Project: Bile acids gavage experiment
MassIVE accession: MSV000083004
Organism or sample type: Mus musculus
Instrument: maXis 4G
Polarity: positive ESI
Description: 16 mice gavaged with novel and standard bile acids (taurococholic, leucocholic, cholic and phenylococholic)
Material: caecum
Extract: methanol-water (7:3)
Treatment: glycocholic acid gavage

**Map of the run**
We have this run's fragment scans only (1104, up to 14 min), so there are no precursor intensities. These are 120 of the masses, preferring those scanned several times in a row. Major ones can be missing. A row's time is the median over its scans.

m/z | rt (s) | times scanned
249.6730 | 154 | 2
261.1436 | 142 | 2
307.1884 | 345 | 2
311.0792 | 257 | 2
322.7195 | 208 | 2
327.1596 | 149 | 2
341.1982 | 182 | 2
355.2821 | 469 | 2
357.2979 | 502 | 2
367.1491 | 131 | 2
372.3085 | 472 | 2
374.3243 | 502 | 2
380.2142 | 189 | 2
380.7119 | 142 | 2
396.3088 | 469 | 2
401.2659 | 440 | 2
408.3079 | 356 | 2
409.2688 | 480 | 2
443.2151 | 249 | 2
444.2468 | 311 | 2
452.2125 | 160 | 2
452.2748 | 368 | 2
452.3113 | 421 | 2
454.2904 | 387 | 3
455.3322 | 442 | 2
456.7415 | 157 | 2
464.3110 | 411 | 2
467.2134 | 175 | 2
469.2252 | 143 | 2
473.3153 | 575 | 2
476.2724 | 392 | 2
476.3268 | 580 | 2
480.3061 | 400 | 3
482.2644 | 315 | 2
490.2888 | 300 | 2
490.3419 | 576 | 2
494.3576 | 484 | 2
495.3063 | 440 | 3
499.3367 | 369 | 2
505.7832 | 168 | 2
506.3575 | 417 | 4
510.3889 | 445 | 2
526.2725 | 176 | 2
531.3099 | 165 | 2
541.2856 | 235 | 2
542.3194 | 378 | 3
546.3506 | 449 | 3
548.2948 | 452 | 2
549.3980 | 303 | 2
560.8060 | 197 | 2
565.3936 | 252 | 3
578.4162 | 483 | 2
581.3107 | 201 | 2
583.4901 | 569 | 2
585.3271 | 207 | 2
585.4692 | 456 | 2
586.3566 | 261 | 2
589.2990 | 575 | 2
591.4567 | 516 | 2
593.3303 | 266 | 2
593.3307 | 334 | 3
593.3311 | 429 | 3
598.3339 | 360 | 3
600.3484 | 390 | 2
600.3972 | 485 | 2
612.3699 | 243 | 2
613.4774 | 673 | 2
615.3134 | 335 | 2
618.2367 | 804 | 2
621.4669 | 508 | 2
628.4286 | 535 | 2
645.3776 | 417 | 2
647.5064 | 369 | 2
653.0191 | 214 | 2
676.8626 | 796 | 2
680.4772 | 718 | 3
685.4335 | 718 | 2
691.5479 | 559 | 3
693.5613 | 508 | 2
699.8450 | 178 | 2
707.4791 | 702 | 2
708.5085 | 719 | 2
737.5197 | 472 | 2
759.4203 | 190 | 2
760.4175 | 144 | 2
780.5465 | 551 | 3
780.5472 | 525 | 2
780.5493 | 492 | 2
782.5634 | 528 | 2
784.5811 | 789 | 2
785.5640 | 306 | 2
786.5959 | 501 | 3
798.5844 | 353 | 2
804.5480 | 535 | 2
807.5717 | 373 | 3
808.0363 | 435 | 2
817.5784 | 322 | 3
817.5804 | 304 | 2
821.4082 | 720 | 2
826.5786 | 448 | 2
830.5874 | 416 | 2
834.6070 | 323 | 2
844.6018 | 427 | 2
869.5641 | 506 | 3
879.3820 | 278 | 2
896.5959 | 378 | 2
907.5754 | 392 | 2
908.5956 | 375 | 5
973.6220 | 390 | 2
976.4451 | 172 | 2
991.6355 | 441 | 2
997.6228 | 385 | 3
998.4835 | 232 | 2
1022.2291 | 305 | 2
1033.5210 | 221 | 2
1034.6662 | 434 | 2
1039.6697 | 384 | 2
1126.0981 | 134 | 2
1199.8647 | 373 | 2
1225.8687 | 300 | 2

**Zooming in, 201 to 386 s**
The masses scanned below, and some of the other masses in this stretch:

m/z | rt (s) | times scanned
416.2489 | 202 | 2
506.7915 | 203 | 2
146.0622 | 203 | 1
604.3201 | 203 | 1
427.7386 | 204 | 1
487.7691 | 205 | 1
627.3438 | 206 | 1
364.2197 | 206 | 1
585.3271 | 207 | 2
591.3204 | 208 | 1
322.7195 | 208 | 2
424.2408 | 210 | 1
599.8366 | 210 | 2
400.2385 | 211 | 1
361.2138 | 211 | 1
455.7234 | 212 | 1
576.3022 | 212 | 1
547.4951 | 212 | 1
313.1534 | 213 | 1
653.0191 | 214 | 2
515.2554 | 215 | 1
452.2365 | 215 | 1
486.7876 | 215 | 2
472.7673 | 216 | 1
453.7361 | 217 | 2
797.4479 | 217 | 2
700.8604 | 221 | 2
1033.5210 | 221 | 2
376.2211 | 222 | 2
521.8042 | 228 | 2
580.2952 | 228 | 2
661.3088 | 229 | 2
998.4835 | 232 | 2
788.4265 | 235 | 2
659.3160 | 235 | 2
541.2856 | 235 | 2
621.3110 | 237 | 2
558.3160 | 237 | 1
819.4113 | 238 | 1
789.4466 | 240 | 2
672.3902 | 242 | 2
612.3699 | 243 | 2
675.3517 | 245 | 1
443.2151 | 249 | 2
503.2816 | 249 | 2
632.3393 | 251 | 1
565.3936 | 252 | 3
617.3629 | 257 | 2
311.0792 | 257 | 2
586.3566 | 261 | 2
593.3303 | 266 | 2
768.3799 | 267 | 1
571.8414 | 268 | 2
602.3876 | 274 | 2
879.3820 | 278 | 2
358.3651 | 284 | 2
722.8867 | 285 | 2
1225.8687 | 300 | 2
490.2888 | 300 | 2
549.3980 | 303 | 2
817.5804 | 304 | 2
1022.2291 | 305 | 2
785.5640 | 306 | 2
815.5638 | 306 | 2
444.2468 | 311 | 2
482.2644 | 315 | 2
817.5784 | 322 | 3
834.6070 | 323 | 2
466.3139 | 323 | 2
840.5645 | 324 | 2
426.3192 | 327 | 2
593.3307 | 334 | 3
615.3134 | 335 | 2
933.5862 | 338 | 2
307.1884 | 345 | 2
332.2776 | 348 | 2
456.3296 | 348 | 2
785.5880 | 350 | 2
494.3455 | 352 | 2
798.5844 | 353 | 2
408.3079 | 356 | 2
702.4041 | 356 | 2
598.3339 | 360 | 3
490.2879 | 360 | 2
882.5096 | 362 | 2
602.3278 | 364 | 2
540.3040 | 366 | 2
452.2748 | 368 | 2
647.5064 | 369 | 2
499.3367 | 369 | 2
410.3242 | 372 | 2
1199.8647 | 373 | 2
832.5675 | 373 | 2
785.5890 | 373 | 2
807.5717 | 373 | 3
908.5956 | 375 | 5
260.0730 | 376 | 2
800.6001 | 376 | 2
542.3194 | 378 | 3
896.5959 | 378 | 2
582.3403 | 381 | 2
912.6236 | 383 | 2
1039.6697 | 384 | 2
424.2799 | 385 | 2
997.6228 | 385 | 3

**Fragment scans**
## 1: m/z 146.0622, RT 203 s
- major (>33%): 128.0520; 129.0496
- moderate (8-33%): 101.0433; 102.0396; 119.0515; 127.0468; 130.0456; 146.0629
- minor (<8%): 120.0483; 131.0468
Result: Ion formula probably C6H12NOS+. This spectrum alone may not be enough to confirm it.

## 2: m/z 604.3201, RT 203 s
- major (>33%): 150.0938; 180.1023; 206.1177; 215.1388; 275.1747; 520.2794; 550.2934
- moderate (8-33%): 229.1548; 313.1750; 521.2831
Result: Losses from the precursor: 3 H2O to 550.2934. Candidate ion formulas, none certain: C32H50N3O4S2+ 0.09. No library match.

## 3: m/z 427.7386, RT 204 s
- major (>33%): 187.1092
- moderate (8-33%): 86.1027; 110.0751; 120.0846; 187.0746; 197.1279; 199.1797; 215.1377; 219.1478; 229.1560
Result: Formula: undetermined. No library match.

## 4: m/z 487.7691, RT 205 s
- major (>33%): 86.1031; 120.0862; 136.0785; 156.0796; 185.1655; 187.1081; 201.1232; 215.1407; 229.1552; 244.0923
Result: Formula: undetermined. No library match.

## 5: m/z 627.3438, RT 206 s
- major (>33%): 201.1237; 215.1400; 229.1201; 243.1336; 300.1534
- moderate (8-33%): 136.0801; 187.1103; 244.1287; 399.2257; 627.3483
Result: Formula: undetermined. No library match.

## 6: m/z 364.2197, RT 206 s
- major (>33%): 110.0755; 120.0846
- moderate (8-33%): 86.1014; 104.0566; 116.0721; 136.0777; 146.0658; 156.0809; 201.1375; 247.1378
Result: Ion formula probably C17H31N3NaO4+. Another ion of the same compound would help confirm this. Much of the strong signal is not assigned to this ion.

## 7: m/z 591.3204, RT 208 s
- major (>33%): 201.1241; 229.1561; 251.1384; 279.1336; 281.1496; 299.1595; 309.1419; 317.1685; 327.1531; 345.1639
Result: C26H47N4O11+; most likely C26H46N4O11 as [M+H]+. No structure assigned. (p = 0.71).
Peaks: 317.1685: C9H25N4O8+; 309.1419: C10H21N4O7+; 299.1595: C14H23N2O5+; 281.1496: C14H21N2O4+; 279.1336: C14H19N2O4+; 251.1384: C13H19N2O3+; 229.1561: C11H21N2O3+; 201.1241: C9H17N2O3+

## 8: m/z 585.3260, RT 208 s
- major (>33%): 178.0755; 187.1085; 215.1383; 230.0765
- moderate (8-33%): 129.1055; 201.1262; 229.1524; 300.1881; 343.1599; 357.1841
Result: Formula: undetermined. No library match.

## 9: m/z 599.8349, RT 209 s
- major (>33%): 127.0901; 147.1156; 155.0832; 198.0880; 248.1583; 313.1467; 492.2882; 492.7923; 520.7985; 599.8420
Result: Formula: undetermined. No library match.

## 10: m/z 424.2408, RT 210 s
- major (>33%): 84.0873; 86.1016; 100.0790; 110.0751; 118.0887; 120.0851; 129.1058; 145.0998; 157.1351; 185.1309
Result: Formula: undetermined. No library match.

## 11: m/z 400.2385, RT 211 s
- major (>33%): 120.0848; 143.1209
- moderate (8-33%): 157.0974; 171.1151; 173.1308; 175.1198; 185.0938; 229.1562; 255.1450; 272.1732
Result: Small ions: 157.0974 C7H13N2O2+. Formula: undetermined. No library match.

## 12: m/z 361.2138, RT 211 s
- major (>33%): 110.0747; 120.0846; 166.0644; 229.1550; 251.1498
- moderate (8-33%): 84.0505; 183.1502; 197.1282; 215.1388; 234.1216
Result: Formula: undetermined. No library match.

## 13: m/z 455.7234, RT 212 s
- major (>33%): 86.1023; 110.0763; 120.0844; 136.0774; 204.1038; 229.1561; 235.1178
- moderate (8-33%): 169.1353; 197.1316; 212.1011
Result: Formula: undetermined. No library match.

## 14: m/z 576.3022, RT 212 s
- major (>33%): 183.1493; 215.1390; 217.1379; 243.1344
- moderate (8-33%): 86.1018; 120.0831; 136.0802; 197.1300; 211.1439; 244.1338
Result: C25H46N5O8S+; most likely C25H45N5O8S as [M+H]+. No structure assigned. A better scan would help confirm this. (p = 0.90).
Peaks: 244.1338: C15H18NO2+; 243.1344: C11H19N2O4+; 217.1379: C10H21N2OS+; 215.1390: C10H19N2O3+; 211.1439: C11H19N2O2+; 183.1493: C10H19N2O+; 136.0802: C5H14NOS+

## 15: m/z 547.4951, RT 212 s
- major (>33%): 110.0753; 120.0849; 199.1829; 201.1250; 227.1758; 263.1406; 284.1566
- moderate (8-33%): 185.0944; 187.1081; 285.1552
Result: Formula: undetermined. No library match.

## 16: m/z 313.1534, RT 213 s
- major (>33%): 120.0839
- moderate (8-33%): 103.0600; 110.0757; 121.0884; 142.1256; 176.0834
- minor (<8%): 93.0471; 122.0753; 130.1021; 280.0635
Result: C18H21N2O3+; most likely C18H20N2O3 as [M+H]+. No structure assigned. Much of the strong signal is not assigned to this ion.

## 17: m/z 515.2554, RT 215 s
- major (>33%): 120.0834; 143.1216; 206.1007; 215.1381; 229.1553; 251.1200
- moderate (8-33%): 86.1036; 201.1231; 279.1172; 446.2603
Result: Formula: undetermined. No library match.

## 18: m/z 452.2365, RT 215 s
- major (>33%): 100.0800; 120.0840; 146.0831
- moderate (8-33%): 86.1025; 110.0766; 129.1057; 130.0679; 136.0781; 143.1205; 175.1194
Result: Ion formula probably C22H34N3O7+. A better scan would help confirm this. Much of the strong signal is not assigned to this ion.

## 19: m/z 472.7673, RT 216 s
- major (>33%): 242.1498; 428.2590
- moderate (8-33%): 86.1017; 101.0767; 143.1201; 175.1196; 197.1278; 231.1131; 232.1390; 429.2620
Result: Formula: undetermined. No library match.

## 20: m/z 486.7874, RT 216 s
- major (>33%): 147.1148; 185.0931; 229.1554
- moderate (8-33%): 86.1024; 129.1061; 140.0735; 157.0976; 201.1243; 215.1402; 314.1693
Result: Small ions: 157.0976 C7H13N2O2+. Formula: undetermined. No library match.

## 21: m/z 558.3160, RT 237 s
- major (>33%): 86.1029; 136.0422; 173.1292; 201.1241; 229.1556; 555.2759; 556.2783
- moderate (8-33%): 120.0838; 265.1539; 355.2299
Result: Formula: undetermined. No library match.

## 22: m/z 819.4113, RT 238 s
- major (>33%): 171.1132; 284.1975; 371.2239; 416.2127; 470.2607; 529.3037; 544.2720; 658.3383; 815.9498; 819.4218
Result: Small ions: 171.1132 C8H15N2O2+. Formula: undetermined. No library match.

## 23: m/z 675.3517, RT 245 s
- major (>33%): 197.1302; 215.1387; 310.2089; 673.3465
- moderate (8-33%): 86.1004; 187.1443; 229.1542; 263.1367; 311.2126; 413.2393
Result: Formula: undetermined. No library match.

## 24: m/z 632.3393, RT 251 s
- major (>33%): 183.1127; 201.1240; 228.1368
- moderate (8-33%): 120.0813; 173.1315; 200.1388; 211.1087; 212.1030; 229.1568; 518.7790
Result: Small ions: 120.0813 C8H10N+. Possible markers: 120.0813 (phenylalanine immonium). Formula: undetermined. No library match.

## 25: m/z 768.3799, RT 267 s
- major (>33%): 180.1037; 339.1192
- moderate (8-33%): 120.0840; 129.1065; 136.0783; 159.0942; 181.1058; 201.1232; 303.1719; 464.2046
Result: Formula: undetermined. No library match.

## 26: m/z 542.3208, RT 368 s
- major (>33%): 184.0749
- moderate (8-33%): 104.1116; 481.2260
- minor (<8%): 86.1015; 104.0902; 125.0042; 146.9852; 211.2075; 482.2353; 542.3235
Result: Ion formula C28H49NO7P+; adduct and structure open. A better scan would help confirm this.

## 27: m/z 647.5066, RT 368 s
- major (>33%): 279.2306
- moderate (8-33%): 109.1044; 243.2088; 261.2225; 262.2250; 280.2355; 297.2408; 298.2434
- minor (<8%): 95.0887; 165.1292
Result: Ion formula probably C36H71O9+. A better scan would help confirm this.

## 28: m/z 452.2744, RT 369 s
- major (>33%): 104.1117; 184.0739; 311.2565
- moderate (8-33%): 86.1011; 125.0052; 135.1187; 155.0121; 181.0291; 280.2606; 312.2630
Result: Ion formula C21H43NO7P+; adduct and structure open.

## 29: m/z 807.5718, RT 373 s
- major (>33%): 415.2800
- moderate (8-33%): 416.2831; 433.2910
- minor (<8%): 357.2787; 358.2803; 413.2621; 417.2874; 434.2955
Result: Ion formula C48H80NaO8+; adduct and structure open. A better scan would help confirm this.

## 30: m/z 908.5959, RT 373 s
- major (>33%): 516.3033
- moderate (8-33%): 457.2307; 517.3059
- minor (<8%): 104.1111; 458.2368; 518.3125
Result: Ion formula probably C50H87NO11P+. A better scan would help confirm this.

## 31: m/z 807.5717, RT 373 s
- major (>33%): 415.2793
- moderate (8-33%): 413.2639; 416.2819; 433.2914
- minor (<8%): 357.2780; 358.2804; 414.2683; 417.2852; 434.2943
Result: Ion formula C48H80NaO8+; adduct and structure open. A better scan would help confirm this.

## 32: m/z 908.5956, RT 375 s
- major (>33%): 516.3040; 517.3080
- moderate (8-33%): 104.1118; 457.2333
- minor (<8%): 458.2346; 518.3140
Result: Ion formula probably C50H87NO11P+. A better scan would help confirm this.

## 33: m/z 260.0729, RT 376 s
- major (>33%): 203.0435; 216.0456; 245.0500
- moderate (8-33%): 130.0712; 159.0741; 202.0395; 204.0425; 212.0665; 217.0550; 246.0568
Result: Ion formula probably C14H14NO2S+. A better scan would help confirm this.

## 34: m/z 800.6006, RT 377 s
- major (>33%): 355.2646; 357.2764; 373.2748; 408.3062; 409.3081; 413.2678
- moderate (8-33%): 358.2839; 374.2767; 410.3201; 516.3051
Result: Ion formula probably C48H82NO8+. Another ion of the same compound would help confirm this.

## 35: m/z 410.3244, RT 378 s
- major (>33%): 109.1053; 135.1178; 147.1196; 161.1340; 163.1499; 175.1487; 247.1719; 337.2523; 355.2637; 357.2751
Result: Ion formula C24H44NO4+; adduct and structure open. A better scan would help confirm this. Much of the strong signal is not assigned to this ion.

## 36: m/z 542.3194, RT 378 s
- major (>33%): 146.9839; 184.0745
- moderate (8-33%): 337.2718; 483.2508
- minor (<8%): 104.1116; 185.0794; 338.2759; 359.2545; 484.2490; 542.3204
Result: Ion formula probably C26H50NNaO7P+. (p = 0.87). Likely class: Glycerophospholipids.
Peaks: 542.3204: C26H50NNaO7P+ (precursor); 483.2508: C23H41NaO7P+ (loss of C3H9N); 359.2545: C21H36NaO3+ (loss of C5H14NO4P); 337.2718: C19H38NaO3+; 146.9839: C4H4O4P+

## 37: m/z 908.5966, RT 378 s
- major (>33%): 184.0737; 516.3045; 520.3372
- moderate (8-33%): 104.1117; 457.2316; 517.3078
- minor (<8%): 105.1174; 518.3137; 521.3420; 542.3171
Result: Ion formula probably C50H87NO11P+. (p = 0.70).
Peaks: 184.0737: C5H15NO4P+
Ranked candidates for C50H86NO11P [M+H]+: 0.06 CCC=CCC=CCC=CCC=CCC(O)C(O)CCCC(=O)OCC(COP(=O)([O-])OCC[N+](C)(C)C)OC(=O)CCCCCCCCCCc1oc(CCCCC)c(C)c1C; 0.04 CCCCCC=CCC(O)C=CC=CC=CC(O)CCCC(=O)OCC(COP(=O)([O-])OCC[N+](C)(C)C)OC(=O)CCCCCCCCCCc1oc(CCCCC)c(C)c1C; 0.03 CCCCCc1oc(CCCCCCCCCCC(=O)OCC(COP(=O)([O-])OCC[N+](C)(C)C)OC(=O)CCCC(O)C=CC=CCC=CC=CC(O)CCCCC)c(C)c1C; 0.03 CCCCCc1oc(CCCCCCCCCCC(=O)OC(COC(=O)CCCC(O)C=CC=CCC=CC=CC(O)CCCCC)COP(=O)([O-])OCC[N+](C)(C)C)c(C)c1C; 0.84 other

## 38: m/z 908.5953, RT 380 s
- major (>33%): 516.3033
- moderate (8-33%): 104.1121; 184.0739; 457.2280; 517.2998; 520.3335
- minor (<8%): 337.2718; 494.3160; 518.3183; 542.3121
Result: Ion formula probably C50H87NO11P+. A better scan would help confirm this.

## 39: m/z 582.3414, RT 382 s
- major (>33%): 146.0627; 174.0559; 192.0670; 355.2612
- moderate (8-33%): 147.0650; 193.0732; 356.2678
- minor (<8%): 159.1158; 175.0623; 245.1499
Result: Ion formula C34H48NO7+; adduct and structure open. A better scan would help confirm this.

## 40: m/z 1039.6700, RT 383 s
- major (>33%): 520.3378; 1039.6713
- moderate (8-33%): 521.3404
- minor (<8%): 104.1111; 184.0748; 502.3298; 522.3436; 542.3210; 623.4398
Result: Ion formula probably C52H101N2O14P2+. Much of the strong signal is not assigned to this ion.

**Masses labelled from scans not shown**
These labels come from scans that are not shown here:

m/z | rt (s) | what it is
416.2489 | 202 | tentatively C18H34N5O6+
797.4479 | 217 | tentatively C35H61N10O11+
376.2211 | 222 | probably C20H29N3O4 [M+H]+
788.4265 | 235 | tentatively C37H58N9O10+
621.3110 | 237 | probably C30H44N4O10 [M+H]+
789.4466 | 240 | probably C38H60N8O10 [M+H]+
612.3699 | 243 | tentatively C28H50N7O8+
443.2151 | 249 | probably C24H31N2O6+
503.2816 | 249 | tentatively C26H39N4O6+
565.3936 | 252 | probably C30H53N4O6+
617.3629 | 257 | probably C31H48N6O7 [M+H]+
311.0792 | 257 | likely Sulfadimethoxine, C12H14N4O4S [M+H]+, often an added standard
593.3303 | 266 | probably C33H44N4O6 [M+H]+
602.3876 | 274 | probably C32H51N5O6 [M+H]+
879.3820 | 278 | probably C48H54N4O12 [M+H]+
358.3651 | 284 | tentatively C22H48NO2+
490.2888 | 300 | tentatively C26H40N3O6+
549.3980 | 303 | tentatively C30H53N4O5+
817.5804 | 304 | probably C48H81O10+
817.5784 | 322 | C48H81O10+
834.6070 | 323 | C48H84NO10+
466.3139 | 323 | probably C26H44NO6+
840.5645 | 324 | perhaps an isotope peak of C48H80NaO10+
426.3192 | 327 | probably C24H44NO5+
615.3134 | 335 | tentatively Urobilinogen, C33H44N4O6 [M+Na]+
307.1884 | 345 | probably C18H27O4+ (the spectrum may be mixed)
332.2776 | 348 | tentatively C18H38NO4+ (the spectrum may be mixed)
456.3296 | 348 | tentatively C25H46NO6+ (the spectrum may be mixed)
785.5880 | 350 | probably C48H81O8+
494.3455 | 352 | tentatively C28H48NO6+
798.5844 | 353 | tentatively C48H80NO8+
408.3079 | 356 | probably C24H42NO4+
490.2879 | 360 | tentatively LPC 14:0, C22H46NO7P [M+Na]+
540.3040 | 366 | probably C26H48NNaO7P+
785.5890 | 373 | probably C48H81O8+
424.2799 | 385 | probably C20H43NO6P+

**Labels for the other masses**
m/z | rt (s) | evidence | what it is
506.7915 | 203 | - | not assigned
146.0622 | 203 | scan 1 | tentatively C6H12NOS+
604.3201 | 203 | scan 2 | not assigned
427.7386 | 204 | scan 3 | not assigned
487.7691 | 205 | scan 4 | not assigned
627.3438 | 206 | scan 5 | not assigned
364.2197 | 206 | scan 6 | tentatively C17H31N3NaO4+ (the spectrum may be mixed)
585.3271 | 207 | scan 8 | not assigned
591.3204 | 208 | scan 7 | probably C26H46N4O11 [M+H]+
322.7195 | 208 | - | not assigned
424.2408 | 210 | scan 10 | not assigned
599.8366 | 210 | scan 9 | not assigned
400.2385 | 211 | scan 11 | not assigned
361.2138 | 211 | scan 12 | not assigned
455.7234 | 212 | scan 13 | not assigned
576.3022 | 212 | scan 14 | probably C25H45N5O8S [M+H]+
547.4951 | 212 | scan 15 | not assigned
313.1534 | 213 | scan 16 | probably C18H20N2O3 [M+H]+ (the spectrum may be mixed)
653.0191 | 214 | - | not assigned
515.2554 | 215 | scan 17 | not assigned
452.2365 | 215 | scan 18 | tentatively C22H34N3O7+ (the spectrum may be mixed)
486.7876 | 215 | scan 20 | not assigned
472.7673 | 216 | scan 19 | not assigned
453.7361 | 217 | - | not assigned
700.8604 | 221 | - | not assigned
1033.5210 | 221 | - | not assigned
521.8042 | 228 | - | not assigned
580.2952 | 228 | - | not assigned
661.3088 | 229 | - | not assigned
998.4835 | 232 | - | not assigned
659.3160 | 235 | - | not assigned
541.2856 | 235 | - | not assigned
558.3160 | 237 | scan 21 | not assigned
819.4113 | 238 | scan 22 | not assigned
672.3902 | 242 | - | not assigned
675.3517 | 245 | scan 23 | not assigned
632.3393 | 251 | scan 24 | not assigned
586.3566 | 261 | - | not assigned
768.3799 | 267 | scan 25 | not assigned
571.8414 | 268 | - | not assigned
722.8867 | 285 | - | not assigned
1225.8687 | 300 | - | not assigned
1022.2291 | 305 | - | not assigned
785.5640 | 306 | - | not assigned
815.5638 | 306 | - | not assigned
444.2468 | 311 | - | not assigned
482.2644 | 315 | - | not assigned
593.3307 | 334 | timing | probably [M+H]+ of the molecule that gives 615.3134 (tentatively Urobilinogen)
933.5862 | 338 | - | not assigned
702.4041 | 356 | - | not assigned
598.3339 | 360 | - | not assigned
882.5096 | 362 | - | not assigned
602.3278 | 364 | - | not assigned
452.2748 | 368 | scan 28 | probably C21H43NO7P+
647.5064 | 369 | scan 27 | tentatively C36H71O9+
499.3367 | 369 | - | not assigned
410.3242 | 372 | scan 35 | probably C24H44NO4+ (the spectrum may be mixed)
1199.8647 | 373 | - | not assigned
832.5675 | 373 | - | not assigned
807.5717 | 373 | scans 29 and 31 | probably C48H80NaO8+
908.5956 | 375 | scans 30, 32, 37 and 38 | tentatively C50H87NO11P+
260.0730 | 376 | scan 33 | tentatively C14H14NO2S+
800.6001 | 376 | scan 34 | tentatively C48H82NO8+
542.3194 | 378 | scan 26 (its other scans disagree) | probably C28H49NO7P+
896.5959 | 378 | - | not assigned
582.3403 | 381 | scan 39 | probably C34H48NO7+
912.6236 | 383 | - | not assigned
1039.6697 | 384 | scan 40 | tentatively C52H101N2O14P2+ (the spectrum may be mixed)
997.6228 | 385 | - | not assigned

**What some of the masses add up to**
- At 335 s, 2 masses probably come from one molecule, tentatively Urobilinogen (C33H44N4O6): 615.3134 [M+Na]+ and 593.3307 [M+H]+.